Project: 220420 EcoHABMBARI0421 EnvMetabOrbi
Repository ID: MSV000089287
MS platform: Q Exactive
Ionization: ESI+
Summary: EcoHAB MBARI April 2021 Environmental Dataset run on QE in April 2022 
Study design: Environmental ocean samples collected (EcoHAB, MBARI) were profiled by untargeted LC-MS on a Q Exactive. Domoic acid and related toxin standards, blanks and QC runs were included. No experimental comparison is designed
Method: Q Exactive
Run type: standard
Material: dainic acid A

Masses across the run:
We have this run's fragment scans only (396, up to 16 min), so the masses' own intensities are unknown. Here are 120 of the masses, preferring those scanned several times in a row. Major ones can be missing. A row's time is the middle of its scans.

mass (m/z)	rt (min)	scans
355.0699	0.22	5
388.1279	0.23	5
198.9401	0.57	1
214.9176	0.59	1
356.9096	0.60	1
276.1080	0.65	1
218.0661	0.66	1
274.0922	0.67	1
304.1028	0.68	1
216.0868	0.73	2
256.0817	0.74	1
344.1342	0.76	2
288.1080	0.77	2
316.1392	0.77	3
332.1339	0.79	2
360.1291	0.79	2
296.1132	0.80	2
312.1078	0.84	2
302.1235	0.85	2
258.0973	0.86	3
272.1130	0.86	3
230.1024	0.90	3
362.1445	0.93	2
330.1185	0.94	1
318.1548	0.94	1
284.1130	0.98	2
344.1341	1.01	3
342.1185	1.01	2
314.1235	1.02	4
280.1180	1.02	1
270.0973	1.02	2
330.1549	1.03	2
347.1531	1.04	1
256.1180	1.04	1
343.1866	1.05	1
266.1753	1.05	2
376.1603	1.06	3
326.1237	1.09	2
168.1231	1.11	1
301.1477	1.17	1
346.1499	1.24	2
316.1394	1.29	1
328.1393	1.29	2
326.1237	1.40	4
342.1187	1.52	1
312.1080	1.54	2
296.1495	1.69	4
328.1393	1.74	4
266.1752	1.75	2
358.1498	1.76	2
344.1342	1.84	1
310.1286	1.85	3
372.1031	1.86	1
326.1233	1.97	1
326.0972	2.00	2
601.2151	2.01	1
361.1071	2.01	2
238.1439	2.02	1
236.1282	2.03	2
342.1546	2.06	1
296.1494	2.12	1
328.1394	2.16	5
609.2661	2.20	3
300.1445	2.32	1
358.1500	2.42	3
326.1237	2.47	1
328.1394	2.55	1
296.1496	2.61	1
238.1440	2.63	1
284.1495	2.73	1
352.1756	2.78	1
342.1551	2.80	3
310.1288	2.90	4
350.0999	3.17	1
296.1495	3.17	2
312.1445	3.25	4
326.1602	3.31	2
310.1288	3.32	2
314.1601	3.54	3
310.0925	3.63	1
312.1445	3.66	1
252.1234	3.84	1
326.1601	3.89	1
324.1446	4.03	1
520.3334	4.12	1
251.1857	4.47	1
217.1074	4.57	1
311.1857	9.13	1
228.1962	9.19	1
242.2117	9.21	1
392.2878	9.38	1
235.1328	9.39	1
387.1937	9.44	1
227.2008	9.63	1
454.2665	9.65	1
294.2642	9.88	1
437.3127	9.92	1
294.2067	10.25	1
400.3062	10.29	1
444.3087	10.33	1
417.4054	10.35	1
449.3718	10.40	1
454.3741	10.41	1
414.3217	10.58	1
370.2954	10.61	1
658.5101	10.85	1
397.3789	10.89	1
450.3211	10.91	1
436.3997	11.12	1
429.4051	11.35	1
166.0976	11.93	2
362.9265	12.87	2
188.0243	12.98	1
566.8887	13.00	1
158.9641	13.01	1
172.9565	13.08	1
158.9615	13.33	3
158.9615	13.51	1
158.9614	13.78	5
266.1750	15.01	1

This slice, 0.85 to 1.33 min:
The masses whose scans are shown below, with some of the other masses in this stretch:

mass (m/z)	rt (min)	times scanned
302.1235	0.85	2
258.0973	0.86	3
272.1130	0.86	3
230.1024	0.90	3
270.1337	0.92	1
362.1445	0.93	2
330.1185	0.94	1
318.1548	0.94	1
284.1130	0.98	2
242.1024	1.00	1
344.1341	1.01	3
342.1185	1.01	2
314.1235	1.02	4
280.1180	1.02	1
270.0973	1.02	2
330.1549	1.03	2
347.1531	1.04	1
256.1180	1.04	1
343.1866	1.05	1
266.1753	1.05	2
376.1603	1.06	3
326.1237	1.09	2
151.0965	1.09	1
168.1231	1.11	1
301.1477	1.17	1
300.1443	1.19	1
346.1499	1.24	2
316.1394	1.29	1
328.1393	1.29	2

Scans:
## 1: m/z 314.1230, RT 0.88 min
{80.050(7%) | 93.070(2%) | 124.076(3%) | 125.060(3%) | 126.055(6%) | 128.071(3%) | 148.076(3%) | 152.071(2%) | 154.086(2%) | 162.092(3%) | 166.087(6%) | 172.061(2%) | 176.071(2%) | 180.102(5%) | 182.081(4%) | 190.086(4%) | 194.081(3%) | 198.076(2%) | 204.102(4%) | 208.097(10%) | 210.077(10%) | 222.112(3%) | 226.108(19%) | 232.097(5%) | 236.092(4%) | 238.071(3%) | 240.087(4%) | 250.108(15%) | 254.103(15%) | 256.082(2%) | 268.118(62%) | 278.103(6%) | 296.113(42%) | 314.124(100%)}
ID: Ion formula C14H20NO7+; adduct and structure open. Class: Carboxylic acids and derivatives.
Peaks:
  314.124 C14H20NO7+ (precursor)
  296.113 C14H18NO6+ (loss of H2O)
  278.103 C14H16NO5+ (loss of 2 H2O)
  268.118 C13H18NO5+ (loss of CH2O2)
  254.103 C12H16NO5+ (loss of C2H4O2)
  250.108 C13H16NO4+ (loss of CH2O2 + H2O)
  240.087 C11H14NO5+ (loss of C3H6O2)
  238.071 C11H12NO5+ (loss of C3H8O2)
  236.092 C12H14NO4+ (loss of C2H6O3)
  232.097 C13H14NO3+
  226.108 C11H16NO4+ (loss of C3H4O3)
  222.112 C12H16NO3+ (loss of C2H4O4)
  210.077 C10H12NO4+ (loss of C4H8O3)
  208.097 C11H14NO3+ (loss of C3H6O4)
  204.102 C12H14NO2+ (loss of C2H6O5)
  194.081 C10H12NO3+ (loss of C4H8O4)
  190.086 C11H12NO2+ (loss of C3H8O5)
  182.081 C9H12NO3+ (loss of C5H8O4)
  180.102 C10H14NO2+ (loss of C4H6O5)
  166.087 C9H12NO2+ (loss of C5H8O5)
  162.092 C10H12NO+ (loss of C4H8O6)
  148.076 C9H10NO+ (loss of C5H10O6)
  128.071 C6H10NO2+ (loss of C8H10O5)
  126.055 C6H8NO2+ (loss of C8H12O5)
  125.060 C7H9O2+ (loss of C7H11NO5)
  124.076 C7H10NO+ (loss of C7H10O6)
  80.050 C5H6N+

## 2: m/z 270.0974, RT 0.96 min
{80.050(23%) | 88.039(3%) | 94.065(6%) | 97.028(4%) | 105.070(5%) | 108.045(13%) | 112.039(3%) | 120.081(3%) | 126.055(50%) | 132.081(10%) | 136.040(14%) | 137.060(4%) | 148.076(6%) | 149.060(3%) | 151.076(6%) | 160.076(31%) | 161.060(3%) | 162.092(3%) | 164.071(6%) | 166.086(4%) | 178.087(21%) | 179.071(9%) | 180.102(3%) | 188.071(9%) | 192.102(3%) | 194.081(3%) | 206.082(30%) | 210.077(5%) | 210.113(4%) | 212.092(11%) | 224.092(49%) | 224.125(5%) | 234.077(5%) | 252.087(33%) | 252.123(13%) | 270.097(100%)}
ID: C12H16NO6+; most likely C12H15NO6 as [M+H]+. No structure assigned.
Peaks:
  270.097 C12H16NO6+ (precursor)
  252.087 C12H14NO5+ (loss of H2O)
  234.077 C12H12NO4+ (loss of 2 H2O)
  224.092 C11H14NO4+ (loss of CH2O2)
  212.092 C10H14NO4+ (loss of C2H2O2)
  210.077 C10H12NO4+ (loss of C2H4O2)
  206.082 C11H12NO3+ (loss of CH2O2 + H2O)
  194.081 C10H12NO3+ (loss of C2H4O3)
  192.102 C11H14NO2+ (loss of CH2O4)
  188.071 C11H10NO2+
  180.102 C10H14NO2+ (loss of C2H2O4)
  179.071 C10H11O3+ (loss of C2H5NO3)
  178.087 C10H12NO2+ (loss of C2H4O4)
  166.086 C9H12NO2+ (loss of C3H4O4)
  164.071 C9H10NO2+ (loss of C3H6O4)
  162.092 C10H12NO+ (loss of C2H4O5)
  161.060 C10H9O2+ (loss of C2H7NO4)
  160.076 C10H10NO+ (loss of C2H6O5)
  151.076 C9H11O2+ (loss of C3H5NO4)
  149.060 C9H9O2+ (loss of C3H7NO4)
  148.076 C9H10NO+ (loss of C3H6O5)
  137.060 C8H9O2+ (loss of C4H7NO4)
  136.040 C7H6NO2+ (loss of C5H10O4)
  132.081 C9H10N+ (loss of C3H6O6)
  126.055 C6H8NO2+ (loss of C6H8O4)
  120.081 C8H10N+ (loss of C4H6O6)
  112.039 C5H6NO2+ (loss of C7H10O4)
  108.045 C6H6NO+ (loss of C6H10O5)
  105.070 C8H9+ (loss of C4H7NO6)
  97.028 C5H5O2+ (loss of C7H11NO4)
  94.065 C6H8N+ (loss of C6H8O6)
  88.039 C3H6NO2+ (loss of C9H10O4)
  80.050 C5H6N+ (loss of C7H10O6)
Chance of each structure for C12H15NO6 [M+H]+:
  O=C(O)CC12OC3C=CCOC3C1CNC2C(=O)O, p=0.10
  CC1(C2CNC(C(=O)O)C2CC(=O)O)C=CC(=O)O1 (in silico), p=0.03
  not listed, p=0.87

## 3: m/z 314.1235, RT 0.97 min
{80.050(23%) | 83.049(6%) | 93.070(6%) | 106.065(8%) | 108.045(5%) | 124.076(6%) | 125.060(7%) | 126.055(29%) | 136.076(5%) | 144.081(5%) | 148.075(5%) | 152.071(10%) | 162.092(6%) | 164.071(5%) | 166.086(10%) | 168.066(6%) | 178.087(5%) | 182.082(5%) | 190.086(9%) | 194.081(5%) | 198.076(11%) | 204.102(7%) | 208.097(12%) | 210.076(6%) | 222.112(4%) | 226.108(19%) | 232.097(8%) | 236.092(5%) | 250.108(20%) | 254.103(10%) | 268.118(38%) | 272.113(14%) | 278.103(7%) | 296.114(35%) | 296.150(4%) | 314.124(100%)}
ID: C14H20NO7+; most likely C14H19NO7 as [M+H]+. No structure assigned.
Peaks:
  314.124 C14H20NO7+ (precursor)
  296.114 C14H18NO6+ (loss of H2O)
  278.103 C14H16NO5+ (loss of 2 H2O)
  272.113 C12H18NO6+ (loss of C2H2O)
  268.118 C13H18NO5+ (loss of CH2O2)
  254.103 C12H16NO5+ (loss of C2H4O2)
  250.108 C13H16NO4+ (loss of CH2O2 + H2O)
  236.092 C12H14NO4+ (loss of C2H6O3)
  232.097 C13H14NO3+
  226.108 C11H16NO4+ (loss of C3H4O3)
  210.076 C10H12NO4+ (loss of C4H8O3)
  208.097 C11H14NO3+ (loss of C3H6O4)
  204.102 C12H14NO2+ (loss of C2H6O5)
  198.076 C9H12NO4+ (loss of C5H8O3)
  194.081 C10H12NO3+ (loss of C4H8O4)
  190.086 C11H12NO2+ (loss of C3H8O5)
  182.082 C9H12NO3+ (loss of C5H8O4)
  178.087 C10H12NO2+ (loss of C4H8O5)
  168.066 C8H10NO3+ (loss of C6H10O4)
  166.086 C9H12NO2+ (loss of C5H8O5)
  164.071 C9H10NO2+ (loss of C5H10O5)
  162.092 C10H12NO+ (loss of C4H8O6)
  152.071 C8H10NO2+ (loss of C6H10O5)
  148.075 C9H10NO+ (loss of C5H10O6)
  144.081 C10H10N+ (loss of C4H10O7)
  136.076 C8H10NO+ (loss of C6H10O6)
  126.055 C6H8NO2+ (loss of C8H12O5)
  125.060 C7H9O2+ (loss of C7H11NO5)
  124.076 C7H10NO+ (loss of C7H10O6)
  108.045 C6H6NO+
  106.065 C7H8N+
  93.070 C7H9+
  83.049 C5H7O+
  80.050 C5H6N+

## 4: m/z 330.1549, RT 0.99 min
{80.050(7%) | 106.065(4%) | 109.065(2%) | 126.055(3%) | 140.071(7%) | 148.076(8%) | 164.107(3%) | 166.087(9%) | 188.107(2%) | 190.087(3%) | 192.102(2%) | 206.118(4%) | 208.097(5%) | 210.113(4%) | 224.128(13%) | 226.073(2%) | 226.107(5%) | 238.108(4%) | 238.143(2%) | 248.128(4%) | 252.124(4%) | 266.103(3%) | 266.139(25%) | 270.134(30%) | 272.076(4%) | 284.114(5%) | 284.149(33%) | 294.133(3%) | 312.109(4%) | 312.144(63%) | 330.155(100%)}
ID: C15H24NO7+; most likely C15H23NO7 as [M+H]+. No structure assigned.
Peaks:
  330.155 C15H24NO7+ (precursor)
  312.144 C15H22NO6+ (loss of H2O)
  294.133 C15H20NO5+ (loss of 2 H2O)
  284.149 C14H22NO5+ (loss of CH2O2)
  284.114 C13H18NO6+ (loss of C2H6O)
  272.076 C11H14NO7+ (loss of C4H10)
  270.134 C13H20NO5+ (loss of C2H4O2)
  266.139 C14H20NO4+ (loss of CH2O2 + H2O)
  266.103 C13H16NO5+
  252.124 C13H18NO4+ (loss of C2H6O3)
  248.128 C14H18NO3+
  238.108 C12H16NO4+ (loss of C3H8O3)
  226.107 C11H16NO4+ (loss of C4H8O3)
  224.128 C12H18NO3+ (loss of C3H6O4)
  210.113 C11H16NO3+ (loss of C4H8O4)
  208.097 C11H14NO3+ (loss of C4H10O4)
  206.118 C12H16NO2+ (loss of C3H8O5)
  166.087 C9H12NO2+ (loss of C6H12O5)
  164.107 C10H14NO+ (loss of C5H10O6)
  148.076 C9H10NO+ (loss of C6H14O6)
  140.071 C7H10NO2+ (loss of C8H14O5)
  126.055 C6H8NO2+
  106.065 C7H8N+
  80.050 C5H6N+

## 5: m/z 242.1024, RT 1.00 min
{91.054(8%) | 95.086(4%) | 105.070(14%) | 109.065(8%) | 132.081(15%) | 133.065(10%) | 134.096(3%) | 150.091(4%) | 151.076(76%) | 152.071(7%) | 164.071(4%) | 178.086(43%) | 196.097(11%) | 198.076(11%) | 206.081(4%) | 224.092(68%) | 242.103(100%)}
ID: [M+H]+ of C11H15NO5; best candidate, uncertain: CC(=CC=O)C1CNC(C(=O)O)C1CC(=O)O.
Peaks:
  242.103 C11H16NO5+ (precursor)
  224.092 C11H14NO4+ (loss of H2O)
  206.081 C11H12NO3+ (loss of 2 H2O)
  198.076 C9H12NO4+ (loss of C2H4O)
  196.097 C10H14NO3+ (loss of CH2O2)
  178.086 C10H12NO2+ (loss of CH2O2 + H2O)
  164.071 C9H10NO2+ (loss of C2H6O3)
  152.071 C8H10NO2+ (loss of C3H6O3)
  151.076 C9H11O2+ (loss of C2H5NO3)
  150.091 C9H12NO+ (loss of C2H4O4)
  133.065 C9H9O+ (loss of C2H7NO4)
  132.081 C9H10N+ (loss of C2H6O5)
  109.065 C7H9O+ (loss of C4H7NO4)
  105.070 C8H9+ (loss of C3H7NO5)
  95.086 C7H11+ (loss of C4H5NO5)
  91.054 C7H7+ (loss of C4H9NO5)
Chance of each structure for C11H15NO5 [M+H]+:
  CC(=CC=O)C1CNC(C(=O)O)C1CC(=O)O, p=0.51
  not listed, p=0.49

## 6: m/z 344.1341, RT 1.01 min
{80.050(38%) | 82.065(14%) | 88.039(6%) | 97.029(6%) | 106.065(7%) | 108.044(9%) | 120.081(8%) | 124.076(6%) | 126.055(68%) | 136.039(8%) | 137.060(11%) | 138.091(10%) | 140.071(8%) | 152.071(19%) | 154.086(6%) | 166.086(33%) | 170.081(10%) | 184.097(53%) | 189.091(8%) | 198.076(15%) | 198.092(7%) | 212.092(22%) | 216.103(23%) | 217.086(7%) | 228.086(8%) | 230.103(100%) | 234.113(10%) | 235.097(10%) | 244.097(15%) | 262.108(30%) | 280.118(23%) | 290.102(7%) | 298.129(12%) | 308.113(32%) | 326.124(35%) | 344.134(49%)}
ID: Ion formula C15H22NO8+; adduct and structure open. Class: Carboxylic acids and derivatives.
Peaks:
  344.134 C15H22NO8+ (precursor)
  326.124 C15H20NO7+ (loss of H2O)
  308.113 C15H18NO6+ (loss of 2 H2O)
  298.129 C14H20NO6+ (loss of CH2O2)
  290.102 C15H16NO5+ (loss of 3 H2O)
  280.118 C14H18NO5+ (loss of CH2O2 + H2O)
  262.108 C14H16NO4+
  244.097 C14H14NO3+
  235.097 C13H15O4+ (loss of C2H7NO4)
  234.113 C13H16NO3+ (loss of C2H6O5)
  230.103 C10H16NO5+ (loss of C5H6O3)
  228.086 C10H14NO5+ (loss of C5H8O3)
  217.086 C13H13O3+
  216.103 C13H14NO2+
  212.092 C10H14NO4+ (loss of C5H8O4)
  198.092 C13H12NO+
  198.076 C9H12NO4+ (loss of C6H10O4)
  189.091 C12H13O2+ (loss of C3H9NO6)
  184.097 C9H14NO3+ (loss of C6H8O5)
  170.081 C8H12NO3+ (loss of C7H10O5)
  166.086 C9H12NO2+ (loss of C6H10O6)
  154.086 C8H12NO2+ (loss of C7H10O6)
  152.071 C8H10NO2+ (loss of C7H12O6)
  140.071 C7H10NO2+
  138.091 C8H12NO+
  137.060 C8H9O2+
  136.039 C7H6NO2+
  126.055 C6H8NO2+
  124.076 C7H10NO+
  120.081 C8H10N+
  108.044 C6H6NO+
  106.065 C7H8N+
  97.029 C5H5O2+
  88.039 C3H6NO2+
  82.065 C5H8N+
  80.050 C5H6N+

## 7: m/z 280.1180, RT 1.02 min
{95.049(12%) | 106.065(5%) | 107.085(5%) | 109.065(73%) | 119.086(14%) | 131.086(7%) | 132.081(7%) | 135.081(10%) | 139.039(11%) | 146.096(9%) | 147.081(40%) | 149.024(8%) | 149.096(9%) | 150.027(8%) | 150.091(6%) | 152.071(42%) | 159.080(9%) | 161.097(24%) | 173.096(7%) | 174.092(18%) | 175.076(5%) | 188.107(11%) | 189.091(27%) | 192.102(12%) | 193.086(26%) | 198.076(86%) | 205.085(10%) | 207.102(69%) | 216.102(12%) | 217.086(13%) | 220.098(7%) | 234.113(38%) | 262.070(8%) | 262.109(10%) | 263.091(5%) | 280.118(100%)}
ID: Ion formula C14H18NO5+; adduct and structure open.
Peaks:
  280.118 C14H18NO5+ (precursor)
  263.091 C14H15O5+ (loss of NH3)
  262.109 C14H16NO4+ (loss of H2O)
  234.113 C13H16NO3+ (loss of CH2O2)
  220.098 C12H14NO3+ (loss of C2H4O2)
  217.086 C13H13O3+ (loss of CH5NO2)
  216.102 C13H14NO2+ (loss of CH2O2 + H2O)
  207.102 C12H15O3+ (loss of C2H3NO2)
  205.085 C12H13O3+ (loss of C2H5NO2)
  198.076 C9H12NO4+ (loss of C5H6O)
  193.086 C11H13O3+ (loss of C3H5NO2)
  192.102 C11H14NO2+ (loss of C3H4O3)
  189.091 C12H13O2+ (loss of C2H5NO3)
  188.107 C12H14NO+ (loss of C2H4O4)
  175.076 C11H11O2+ (loss of C3H7NO3)
  174.092 C11H12NO+ (loss of C3H6O4)
  173.096 C12H13O+ (loss of C2H5NO4)
  161.097 C11H13O+ (loss of C3H5NO4)
  159.080 C11H11O+ (loss of C3H7NO4)
  152.071 C8H10NO2+ (loss of C6H8O3)
  150.091 C9H12NO+ (loss of C5H6O4)
  149.096 C10H13O+ (loss of C4H5NO4)
  149.024 C8H5O3+ (loss of C6H13NO2)
  147.081 C10H11O+ (loss of C4H7NO4)
  146.096 C10H12N+ (loss of C4H6O5)
  139.039 C7H7O3+ (loss of C7H11NO2)
  135.081 C9H11O+ (loss of C5H7NO4)
  132.081 C9H10N+ (loss of C5H8O5)
  131.086 C10H11+ (loss of C4H7NO5)
  119.086 C9H11+ (loss of C5H7NO5)
  109.065 C7H9O+ (loss of C7H9NO4)
  107.085 C8H11+ (loss of C6H7NO5)
  106.065 C7H8N+ (loss of C7H10O5)
  95.049 C6H7O+ (loss of C8H11NO4)

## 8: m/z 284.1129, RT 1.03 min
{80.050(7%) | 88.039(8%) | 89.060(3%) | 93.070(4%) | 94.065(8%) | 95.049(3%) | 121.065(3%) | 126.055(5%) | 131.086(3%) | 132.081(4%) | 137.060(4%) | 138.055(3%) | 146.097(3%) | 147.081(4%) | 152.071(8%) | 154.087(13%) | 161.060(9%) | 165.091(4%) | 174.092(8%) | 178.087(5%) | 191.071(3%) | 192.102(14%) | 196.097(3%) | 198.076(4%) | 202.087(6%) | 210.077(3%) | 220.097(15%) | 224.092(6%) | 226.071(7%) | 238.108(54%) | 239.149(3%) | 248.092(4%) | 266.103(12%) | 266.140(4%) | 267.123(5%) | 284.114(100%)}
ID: Ion formula C13H18NO6+; adduct and structure open.
Peaks:
  284.114 C13H18NO6+ (precursor)
  266.103 C13H16NO5+ (loss of H2O)
  248.092 C13H14NO4+ (loss of 2 H2O)
  238.108 C12H16NO4+ (loss of CH2O2)
  226.071 C10H12NO5+ (loss of C3H6O)
  224.092 C11H14NO4+ (loss of C2H4O2)
  220.097 C12H14NO3+ (loss of CH2O2 + H2O)
  210.077 C10H12NO4+ (loss of C3H6O2)
  202.087 C12H12NO2+
  198.076 C9H12NO4+ (loss of C4H6O2)
  196.097 C10H14NO3+ (loss of C3H4O3)
  192.102 C11H14NO2+ (loss of C2H4O4)
  191.071 C11H11O3+ (loss of C2H7NO3)
  178.087 C10H12NO2+ (loss of C3H6O4)
  174.092 C11H12NO+ (loss of C2H6O5)
  165.091 C10H13O2+ (loss of C3H5NO4)
  161.060 C10H9O2+ (loss of C3H9NO4)
  154.087 C8H12NO2+ (loss of C5H6O4)
  152.071 C8H10NO2+ (loss of C5H8O4)
  147.081 C10H11O+ (loss of C3H7NO5)
  146.097 C10H12N+ (loss of C3H6O6)
  138.055 C7H8NO2+ (loss of C6H10O4)
  137.060 C8H9O2+ (loss of C5H9NO4)
  132.081 C9H10N+ (loss of C4H8O6)
  131.086 C10H11+ (loss of C3H7NO6)
  126.055 C6H8NO2+ (loss of C7H10O4)
  121.065 C8H9O+ (loss of C5H9NO5)
  95.049 C6H7O+ (loss of C7H11NO5)
  94.065 C6H8N+ (loss of C7H10O6)
  93.070 C7H9+ (loss of C6H9NO6)
  89.060 C4H9O2+ (loss of C9H9NO4)
  88.039 C3H6NO2+ (loss of C10H12O4)
  80.050 C5H6N+

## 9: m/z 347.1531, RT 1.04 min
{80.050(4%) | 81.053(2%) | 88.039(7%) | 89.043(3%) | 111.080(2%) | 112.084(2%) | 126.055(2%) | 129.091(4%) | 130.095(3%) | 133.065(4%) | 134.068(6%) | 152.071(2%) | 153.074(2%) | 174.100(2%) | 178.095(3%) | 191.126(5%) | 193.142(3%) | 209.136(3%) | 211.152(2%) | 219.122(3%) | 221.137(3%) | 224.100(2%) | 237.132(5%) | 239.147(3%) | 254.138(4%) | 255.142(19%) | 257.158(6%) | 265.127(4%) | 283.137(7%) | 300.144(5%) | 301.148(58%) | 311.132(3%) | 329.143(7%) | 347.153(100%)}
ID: Precursor loses H2O to 329.143, CH2O2 to 301.148, CH2O2 + H2O to 283.137. Fragments with one fitting formula: 129.091 C7H13O2+, 88.039 C3H6NO2+, 80.050 C5H6N+.

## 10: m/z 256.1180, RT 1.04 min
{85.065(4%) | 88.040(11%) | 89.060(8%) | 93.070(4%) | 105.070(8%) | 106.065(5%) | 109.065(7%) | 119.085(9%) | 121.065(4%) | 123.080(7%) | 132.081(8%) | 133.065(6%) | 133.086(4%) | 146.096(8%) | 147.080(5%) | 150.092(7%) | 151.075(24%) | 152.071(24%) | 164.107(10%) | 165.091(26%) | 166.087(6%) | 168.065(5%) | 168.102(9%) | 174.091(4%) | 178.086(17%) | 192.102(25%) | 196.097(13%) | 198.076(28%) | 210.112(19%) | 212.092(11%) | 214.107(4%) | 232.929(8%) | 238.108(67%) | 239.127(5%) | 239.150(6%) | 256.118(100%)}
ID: C12H18NO5+; most likely C12H17NO5 as [M+H]+. No structure assigned.
Peaks:
  256.118 C12H18NO5+ (precursor)
  238.108 C12H16NO4+ (loss of H2O)
  214.107 C10H16NO4+ (loss of C2H2O)
  212.092 C10H14NO4+ (loss of C2H4O)
  210.112 C11H16NO3+ (loss of CH2O2)
  198.076 C9H12NO4+ (loss of C3H6O)
  196.097 C10H14NO3+ (loss of C2H4O2)
  192.102 C11H14NO2+ (loss of CH2O2 + H2O)
  178.086 C10H12NO2+ (loss of C2H6O3)
  174.091 C11H12NO+
  168.102 C9H14NO2+ (loss of C3H4O3)
  168.065 C8H10NO3+ (loss of C4H8O2)
  166.087 C9H12NO2+ (loss of C3H6O3)
  165.091 C10H13O2+ (loss of C2H5NO3)
  164.107 C10H14NO+ (loss of C2H4O4)
  152.071 C8H10NO2+ (loss of C4H8O3)
  151.075 C9H11O2+ (loss of C3H7NO3)
  150.092 C9H12NO+ (loss of C3H6O4)
  147.080 C10H11O+ (loss of C2H7NO4)
  146.096 C10H12N+ (loss of C2H6O5)
  133.086 C6H13O3+ (loss of C6H5NO2)
  133.065 C9H9O+ (loss of C3H9NO4)
  132.081 C9H10N+ (loss of C3H8O5)
  123.080 C8H11O+ (loss of C4H7NO4)
  121.065 C8H9O+ (loss of C4H9NO4)
  119.085 C9H11+ (loss of C3H7NO5)
  109.065 C7H9O+ (loss of C5H9NO4)
  106.065 C7H8N+ (loss of C5H10O5)
  105.070 C8H9+ (loss of C4H9NO5)
  93.070 C7H9+ (loss of C5H9NO5)
  89.060 C4H9O2+ (loss of C8H9NO3)
  88.040 C3H6NO2+ (loss of C9H12O3)
  85.065 C5H9O+ (loss of C7H9NO4)
Chance of each structure for C12H17NO5 [M+H]+:
  CC(=O)C=C(C)C1CNC(C(=O)O)C1CC(=O)O (in silico), p=0.13
  not listed, p=0.87

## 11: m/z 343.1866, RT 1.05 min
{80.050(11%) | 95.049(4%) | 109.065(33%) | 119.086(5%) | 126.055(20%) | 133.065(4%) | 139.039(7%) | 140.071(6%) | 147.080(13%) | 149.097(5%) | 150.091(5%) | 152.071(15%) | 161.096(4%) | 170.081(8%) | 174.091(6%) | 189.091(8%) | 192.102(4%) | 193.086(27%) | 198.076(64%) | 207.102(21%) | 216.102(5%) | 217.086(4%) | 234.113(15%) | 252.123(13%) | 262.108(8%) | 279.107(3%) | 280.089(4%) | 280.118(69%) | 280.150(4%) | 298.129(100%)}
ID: Tentative composition C16H27N2O6+.
Peaks:
  298.129 C14H20NO6+ (loss of C2H7N)
  280.118 C14H18NO5+
  262.108 C14H16NO4+
  252.123 C13H18NO4+ (loss of C3H9NO2)
  234.113 C13H16NO3+
  216.102 C13H14NO2+
  207.102 C12H15O3+ (loss of C4H12N2O3)
  198.076 C9H12NO4+ (loss of C7H15NO2)
  193.086 C11H13O3+ (loss of C5H14N2O3)
  192.102 C11H14NO2+ (loss of C5H13NO4)
  174.091 C11H12NO+
  170.081 C8H12NO3+ (loss of C8H15NO3)
  161.096 C11H13O+ (loss of C5H14N2O5)
  152.071 C8H10NO2+ (loss of C8H17NO4)
  150.091 C9H12NO+ (loss of C7H15NO5)
  149.097 C10H13O+ (loss of C6H14N2O5)
  147.080 C10H11O+ (loss of C6H16N2O5)
  140.071 C7H10NO2+
  139.039 C7H7O3+
  133.065 C9H9O+
  126.055 C6H8NO2+
  119.086 C9H11+
  109.065 C7H9O+
  95.049 C6H7O+
  80.050 C5H6N+

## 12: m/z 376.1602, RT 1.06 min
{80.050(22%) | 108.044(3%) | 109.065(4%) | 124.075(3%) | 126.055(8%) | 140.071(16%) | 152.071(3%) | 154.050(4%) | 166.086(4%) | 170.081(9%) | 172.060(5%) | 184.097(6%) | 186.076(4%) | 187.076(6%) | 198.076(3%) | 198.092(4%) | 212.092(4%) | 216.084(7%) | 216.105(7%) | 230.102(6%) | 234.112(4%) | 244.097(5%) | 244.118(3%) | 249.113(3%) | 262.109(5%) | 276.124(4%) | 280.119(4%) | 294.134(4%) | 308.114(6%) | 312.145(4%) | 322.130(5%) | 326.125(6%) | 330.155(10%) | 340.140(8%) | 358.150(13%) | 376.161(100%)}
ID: Ion formula C16H26NO9+; adduct and structure open.
Peaks:
  376.161 C16H26NO9+ (precursor)
  358.150 C16H24NO8+ (loss of H2O)
  340.140 C16H22NO7+ (loss of 2 H2O)
  330.155 C15H24NO7+ (loss of CH2O2)
  326.125 C15H20NO7+
  322.130 C16H20NO6+ (loss of 3 H2O)
  312.145 C15H22NO6+ (loss of CH2O2 + H2O)
  308.114 C15H18NO6+
  294.134 C15H20NO5+
  280.119 C14H18NO5+
  276.124 C15H18NO4+
  262.109 C14H16NO4+
  249.113 C14H17O4+
  244.118 C11H18NO5+ (loss of C5H8O4)
  244.097 C14H14NO3+
  234.112 C13H16NO3+
  230.102 C10H16NO5+ (loss of C6H10O4)
  212.092 C10H14NO4+ (loss of C6H12O5)
  198.092 C13H12NO+
  198.076 C9H12NO4+ (loss of C7H14O5)
  187.076 C12H11O2+
  186.076 C8H12NO4+ (loss of C8H14O5)
  184.097 C9H14NO3+ (loss of C7H12O6)
  172.060 C7H10NO4+
  170.081 C8H12NO3+
  166.086 C9H12NO2+
  154.050 C7H8NO3+
  152.071 C8H10NO2+
  140.071 C7H10NO2+
  126.055 C6H8NO2+
  124.075 C7H10NO+
  109.065 C7H9O+
  108.044 C6H6NO+
  80.050 C5H6N+

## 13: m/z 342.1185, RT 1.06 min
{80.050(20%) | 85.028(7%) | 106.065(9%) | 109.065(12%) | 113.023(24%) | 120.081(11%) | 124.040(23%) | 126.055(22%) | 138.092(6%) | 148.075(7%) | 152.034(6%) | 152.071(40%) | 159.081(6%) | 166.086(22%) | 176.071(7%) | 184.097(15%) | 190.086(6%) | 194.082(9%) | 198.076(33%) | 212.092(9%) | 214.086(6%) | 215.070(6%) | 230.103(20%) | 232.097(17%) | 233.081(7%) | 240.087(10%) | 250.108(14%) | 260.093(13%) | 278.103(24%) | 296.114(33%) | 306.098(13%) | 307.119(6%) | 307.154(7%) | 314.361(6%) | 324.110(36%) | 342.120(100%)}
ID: C15H20NO8+; most likely C15H19NO8 as [M+H]+. No structure assigned.
Peaks:
  342.120 C15H20NO8+ (precursor)
  306.098 C15H16NO6+ (loss of 2 H2O)
  296.114 C14H18NO6+ (loss of CH2O2)
  278.103 C14H16NO5+ (loss of CH2O2 + H2O)
  260.093 C14H14NO4+
  250.108 C13H16NO4+ (loss of C2H4O4)
  240.087 C11H14NO5+ (loss of C4H6O3)
  233.081 C13H13O4+ (loss of C2H7NO4)
  232.097 C13H14NO3+ (loss of C2H6O5)
  230.103 C10H16NO5+ (loss of C5H4O3)
  215.070 C13H11O3+
  214.086 C13H12NO2+
  212.092 C10H14NO4+ (loss of C5H6O4)
  198.076 C9H12NO4+ (loss of C6H8O4)
  194.082 C10H12NO3+ (loss of C5H8O5)
  190.086 C11H12NO2+ (loss of C4H8O6)
  184.097 C9H14NO3+ (loss of C6H6O5)
  176.071 C10H10NO2+ (loss of C5H10O6)
  166.086 C9H12NO2+ (loss of C6H8O6)
  159.081 C11H11O+ (loss of C4H9NO7)
  152.071 C8H10NO2+ (loss of C7H10O6)
  152.034 C7H6NO3+ (loss of C8H14O5)
  148.075 C9H10NO+ (loss of C6H10O7)
  138.092 C8H12NO+
  126.055 C6H8NO2+
  124.040 C6H6NO2+
  120.081 C8H10N+
  113.023 C5H5O3+
  109.065 C7H9O+
  106.065 C7H8N+
  85.028 C4H5O2+
  80.050 C5H6N+

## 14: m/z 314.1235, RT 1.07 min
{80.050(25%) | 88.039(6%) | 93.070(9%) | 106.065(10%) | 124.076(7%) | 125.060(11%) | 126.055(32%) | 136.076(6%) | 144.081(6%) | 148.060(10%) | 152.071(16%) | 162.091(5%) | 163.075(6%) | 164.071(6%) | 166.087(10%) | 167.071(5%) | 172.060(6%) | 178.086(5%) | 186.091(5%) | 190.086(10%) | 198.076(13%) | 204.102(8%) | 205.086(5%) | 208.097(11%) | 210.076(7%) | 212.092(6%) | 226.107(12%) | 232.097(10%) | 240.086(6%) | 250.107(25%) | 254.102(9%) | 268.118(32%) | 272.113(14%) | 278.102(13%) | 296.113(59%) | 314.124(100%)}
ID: C14H20NO7+; most likely C14H19NO7 as [M+H]+. No structure assigned. Class: Carboxylic acids and derivatives.
Peaks:
  314.124 C14H20NO7+ (precursor)
  296.113 C14H18NO6+ (loss of H2O)
  278.102 C14H16NO5+ (loss of 2 H2O)
  272.113 C12H18NO6+ (loss of C2H2O)
  268.118 C13H18NO5+ (loss of CH2O2)
  254.102 C12H16NO5+ (loss of C2H4O2)
  250.107 C13H16NO4+ (loss of CH2O2 + H2O)
  240.086 C11H14NO5+ (loss of C3H6O2)
  232.097 C13H14NO3+
  226.107 C11H16NO4+ (loss of C3H4O3)
  212.092 C10H14NO4+ (loss of C4H6O3)
  210.076 C10H12NO4+ (loss of C4H8O3)
  208.097 C11H14NO3+ (loss of C3H6O4)
  205.086 C12H13O3+ (loss of C2H7NO4)
  204.102 C12H14NO2+ (loss of C2H6O5)
  198.076 C9H12NO4+ (loss of C5H8O3)
  190.086 C11H12NO2+ (loss of C3H8O5)
  186.091 C12H12NO+
  178.086 C10H12NO2+ (loss of C4H8O5)
  172.060 C7H10NO4+ (loss of C7H10O3)
  167.071 C9H11O3+ (loss of C5H9NO4)
  166.087 C9H12NO2+ (loss of C5H8O5)
  164.071 C9H10NO2+ (loss of C5H10O5)
  163.075 C10H11O2+ (loss of C4H9NO5)
  162.091 C10H12NO+ (loss of C4H8O6)
  152.071 C8H10NO2+ (loss of C6H10O5)
  148.060 C5H10NO4+ (loss of C9H10O3)
  144.081 C10H10N+ (loss of C4H10O7)
  136.076 C8H10NO+ (loss of C6H10O6)
  126.055 C6H8NO2+ (loss of C8H12O5)
  125.060 C7H9O2+ (loss of C7H11NO5)
  124.076 C7H10NO+ (loss of C7H10O6)
  106.065 C7H8N+
  93.070 C7H9+
  88.039 C3H6NO2+
  80.050 C5H6N+

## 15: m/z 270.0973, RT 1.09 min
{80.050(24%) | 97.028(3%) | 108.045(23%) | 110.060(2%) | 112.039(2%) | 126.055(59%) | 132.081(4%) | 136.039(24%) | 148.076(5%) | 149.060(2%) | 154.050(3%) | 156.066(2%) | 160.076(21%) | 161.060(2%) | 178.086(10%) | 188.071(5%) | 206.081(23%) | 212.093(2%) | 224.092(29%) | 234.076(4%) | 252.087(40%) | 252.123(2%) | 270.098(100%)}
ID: Ion formula C12H16NO6+; adduct and structure open.
Peaks:
  270.098 C12H16NO6+ (precursor)
  252.087 C12H14NO5+ (loss of H2O)
  234.076 C12H12NO4+ (loss of 2 H2O)
  224.092 C11H14NO4+ (loss of CH2O2)
  206.081 C11H12NO3+ (loss of CH2O2 + H2O)
  188.071 C11H10NO2+
  178.086 C10H12NO2+ (loss of C2H4O4)
  160.076 C10H10NO+ (loss of C2H6O5)
  154.050 C7H8NO3+ (loss of C5H8O3)
  148.076 C9H10NO+ (loss of C3H6O5)
  136.039 C7H6NO2+ (loss of C5H10O4)
  132.081 C9H10N+ (loss of C3H6O6)
  126.055 C6H8NO2+ (loss of C6H8O4)
  108.045 C6H6NO+ (loss of C6H10O5)
  97.028 C5H5O2+ (loss of C7H11NO4)
  80.050 C5H6N+ (loss of C7H10O6)

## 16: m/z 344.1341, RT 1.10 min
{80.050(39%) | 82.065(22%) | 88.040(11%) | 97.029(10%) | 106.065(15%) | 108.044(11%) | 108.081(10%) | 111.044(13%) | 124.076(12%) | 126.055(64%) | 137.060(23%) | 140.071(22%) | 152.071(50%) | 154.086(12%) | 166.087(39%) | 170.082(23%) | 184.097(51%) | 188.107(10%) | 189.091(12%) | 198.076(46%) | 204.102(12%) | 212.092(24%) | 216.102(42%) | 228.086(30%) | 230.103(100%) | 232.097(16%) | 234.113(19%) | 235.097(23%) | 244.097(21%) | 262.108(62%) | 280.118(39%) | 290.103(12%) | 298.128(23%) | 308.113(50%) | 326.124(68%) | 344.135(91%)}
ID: C15H22NO8+; most likely C15H21NO8 as [M+H]+. No structure assigned.
Peaks:
  344.135 C15H22NO8+ (precursor)
  326.124 C15H20NO7+ (loss of H2O)
  308.113 C15H18NO6+ (loss of 2 H2O)
  298.128 C14H20NO6+ (loss of CH2O2)
  290.103 C15H16NO5+ (loss of 3 H2O)
  280.118 C14H18NO5+ (loss of CH2O2 + H2O)
  262.108 C14H16NO4+
  244.097 C14H14NO3+
  235.097 C13H15O4+ (loss of C2H7NO4)
  234.113 C13H16NO3+ (loss of C2H6O5)
  232.097 C13H14NO3+
  230.103 C10H16NO5+ (loss of C5H6O3)
  228.086 C10H14NO5+ (loss of C5H8O3)
  216.102 C13H14NO2+
  212.092 C10H14NO4+ (loss of C5H8O4)
  204.102 C12H14NO2+ (loss of C3H8O6)
  198.076 C9H12NO4+ (loss of C6H10O4)
  189.091 C12H13O2+ (loss of C3H9NO6)
  188.107 C12H14NO+ (loss of C3H8O7)
  184.097 C9H14NO3+ (loss of C6H8O5)
  170.082 C8H12NO3+ (loss of C7H10O5)
  166.087 C9H12NO2+ (loss of C6H10O6)
  154.086 C8H12NO2+ (loss of C7H10O6)
  152.071 C8H10NO2+ (loss of C7H12O6)
  140.071 C7H10NO2+
  137.060 C8H9O2+
  126.055 C6H8NO2+
  124.076 C7H10NO+
  111.044 C6H7O2+
  108.081 C7H10N+
  108.044 C6H6NO+
  106.065 C7H8N+
  97.029 C5H5O2+
  88.040 C3H6NO2+
  82.065 C5H8N+
  80.050 C5H6N+

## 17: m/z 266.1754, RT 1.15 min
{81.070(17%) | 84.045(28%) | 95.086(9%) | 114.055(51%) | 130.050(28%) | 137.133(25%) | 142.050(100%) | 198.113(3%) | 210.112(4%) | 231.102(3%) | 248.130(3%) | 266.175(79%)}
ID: Ion formula C15H24NO3+; adduct and structure open.
Peaks:
  266.175 C15H24NO3+ (precursor)
  142.050 C6H8NO3+ (loss of C9H16)
  137.133 C10H17+ (loss of C5H7NO3)
  130.050 C5H8NO3+ (loss of C10H16)
  114.055 C5H8NO2+ (loss of C10H16O)
  95.086 C7H11+ (loss of C8H13NO3)
  84.045 C4H6NO+ (loss of C11H18O2)
  81.070 C6H9+ (loss of C9H15NO3)

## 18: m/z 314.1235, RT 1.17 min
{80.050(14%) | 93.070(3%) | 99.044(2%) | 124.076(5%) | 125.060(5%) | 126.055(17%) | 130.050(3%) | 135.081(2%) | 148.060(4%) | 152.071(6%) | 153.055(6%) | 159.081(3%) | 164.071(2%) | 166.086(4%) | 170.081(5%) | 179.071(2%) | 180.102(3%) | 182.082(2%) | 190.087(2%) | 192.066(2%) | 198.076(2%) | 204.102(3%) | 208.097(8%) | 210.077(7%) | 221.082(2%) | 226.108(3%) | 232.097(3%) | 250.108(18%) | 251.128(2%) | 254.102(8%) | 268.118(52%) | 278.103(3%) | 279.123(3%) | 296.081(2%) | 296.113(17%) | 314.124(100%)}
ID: C14H20NO7+; most likely C14H19NO7 as [M+H]+. No structure assigned.
Peaks:
  314.124 C14H20NO7+ (precursor)
  296.113 C14H18NO6+ (loss of H2O)
  278.103 C14H16NO5+ (loss of 2 H2O)
  268.118 C13H18NO5+ (loss of CH2O2)
  250.108 C13H16NO4+ (loss of CH2O2 + H2O)
  232.097 C13H14NO3+
  226.108 C11H16NO4+ (loss of C3H4O3)
  210.077 C10H12NO4+ (loss of C4H8O3)
  208.097 C11H14NO3+ (loss of C3H6O4)
  204.102 C12H14NO2+ (loss of C2H6O5)
  192.066 C10H10NO3+ (loss of C4H10O4)
  190.087 C11H12NO2+ (loss of C3H8O5)
  180.102 C10H14NO2+ (loss of C4H6O5)
  170.081 C8H12NO3+ (loss of C6H8O4)
  166.086 C9H12NO2+ (loss of C5H8O5)
  159.081 C11H11O+ (loss of C3H9NO6)
  153.055 C8H9O3+ (loss of C6H11NO4)
  152.071 C8H10NO2+ (loss of C6H10O5)
  148.060 C5H10NO4+ (loss of C9H10O3)
  130.050 C5H8NO3+ (loss of C9H12O4)
  126.055 C6H8NO2+ (loss of C8H12O5)
  125.060 C7H9O2+ (loss of C7H11NO5)
  124.076 C7H10NO+ (loss of C7H10O6)
  93.070 C7H9+
  80.050 C5H6N+

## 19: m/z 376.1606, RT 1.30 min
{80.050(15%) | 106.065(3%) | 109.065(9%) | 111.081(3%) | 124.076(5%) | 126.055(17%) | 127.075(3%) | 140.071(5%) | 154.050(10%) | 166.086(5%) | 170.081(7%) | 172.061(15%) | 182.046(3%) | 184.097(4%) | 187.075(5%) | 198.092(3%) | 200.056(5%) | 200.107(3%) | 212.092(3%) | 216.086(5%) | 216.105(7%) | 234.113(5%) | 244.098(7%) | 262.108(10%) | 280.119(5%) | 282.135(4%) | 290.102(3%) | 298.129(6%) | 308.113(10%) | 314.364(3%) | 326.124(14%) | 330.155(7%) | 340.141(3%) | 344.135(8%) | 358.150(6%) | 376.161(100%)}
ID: Ion formula C16H26NO9+; adduct and structure open.
Peaks:
  376.161 C16H26NO9+ (precursor)
  358.150 C16H24NO8+ (loss of H2O)
  344.135 C15H22NO8+ (loss of CH4O)
  330.155 C15H24NO7+ (loss of CH2O2)
  326.124 C15H20NO7+
  308.113 C15H18NO6+
  298.129 C14H20NO6+ (loss of C2H6O3)
  290.102 C15H16NO5+
  282.135 C14H20NO5+ (loss of C2H6O4)
  280.119 C14H18NO5+
  262.108 C14H16NO4+
  244.098 C14H14NO3+
  234.113 C13H16NO3+
  216.086 C9H14NO5+ (loss of C7H12O4)
  212.092 C10H14NO4+ (loss of C6H12O5)
  200.107 C13H14NO+
  200.056 C8H10NO5+ (loss of C8H16O4)
  198.092 C13H12NO+
  187.075 C12H11O2+
  184.097 C9H14NO3+ (loss of C7H12O6)
  182.046 C8H8NO4+ (loss of C8H18O5)
  172.061 C7H10NO4+
  170.081 C8H12NO3+
  166.086 C9H12NO2+
  154.050 C7H8NO3+
  140.071 C7H10NO2+
  127.075 C7H11O2+
  126.055 C6H8NO2+
  124.076 C7H10NO+
  111.081 C7H11O+
  109.065 C7H9O+
  106.065 C7H8N+
  80.050 C5H6N+

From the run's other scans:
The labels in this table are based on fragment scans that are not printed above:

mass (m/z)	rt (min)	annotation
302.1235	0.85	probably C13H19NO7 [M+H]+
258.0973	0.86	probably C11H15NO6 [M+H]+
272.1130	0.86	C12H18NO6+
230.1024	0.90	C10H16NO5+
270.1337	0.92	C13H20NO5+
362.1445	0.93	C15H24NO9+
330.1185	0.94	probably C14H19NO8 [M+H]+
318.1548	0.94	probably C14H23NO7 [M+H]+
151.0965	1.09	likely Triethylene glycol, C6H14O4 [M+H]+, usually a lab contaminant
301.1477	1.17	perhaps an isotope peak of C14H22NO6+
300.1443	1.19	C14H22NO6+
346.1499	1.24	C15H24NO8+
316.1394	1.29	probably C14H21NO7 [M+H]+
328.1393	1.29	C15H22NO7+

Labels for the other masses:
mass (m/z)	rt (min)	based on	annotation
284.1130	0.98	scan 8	C13H18NO6+
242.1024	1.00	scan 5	tentatively CC(=CC=O)C1CNC(C(=O)O)C1CC(=O)O, C11H15NO5 [M+H]+
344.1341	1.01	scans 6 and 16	probably C15H21NO8 [M+H]+
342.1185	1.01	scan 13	probably C15H19NO8 [M+H]+
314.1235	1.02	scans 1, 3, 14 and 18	probably C14H19NO7 [M+H]+
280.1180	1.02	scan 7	C14H18NO5+
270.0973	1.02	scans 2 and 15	probably C12H15NO6 [M+H]+
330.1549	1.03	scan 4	probably C15H23NO7 [M+H]+
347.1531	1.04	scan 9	unlabelled
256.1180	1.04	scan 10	probably C12H17NO5 [M+H]+
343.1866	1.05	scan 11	tentatively C16H27N2O6+
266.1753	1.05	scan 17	C15H24NO3+
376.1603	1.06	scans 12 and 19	C16H26NO9+
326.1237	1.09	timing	probably [M+H-H2O]+ of the molecule that gives 344.1341 (C15H21NO8)
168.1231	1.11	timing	probably [M+NH4]+ of the molecule that gives 151.0965 (likely Triethylene glycol), usually a lab contaminant

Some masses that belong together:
- At 1.01 min, 2 masses probably come from one molecule, C15H21NO8: 344.1341 [M+H]+ and 326.1237 [M+H-H2O]+.
- At 1.09 min, 2 masses probably come from one molecule, likely Triethylene glycol (C6H14O4), usually a lab contaminant: 151.0965 [M+H]+ and 168.1231 [M+NH4]+.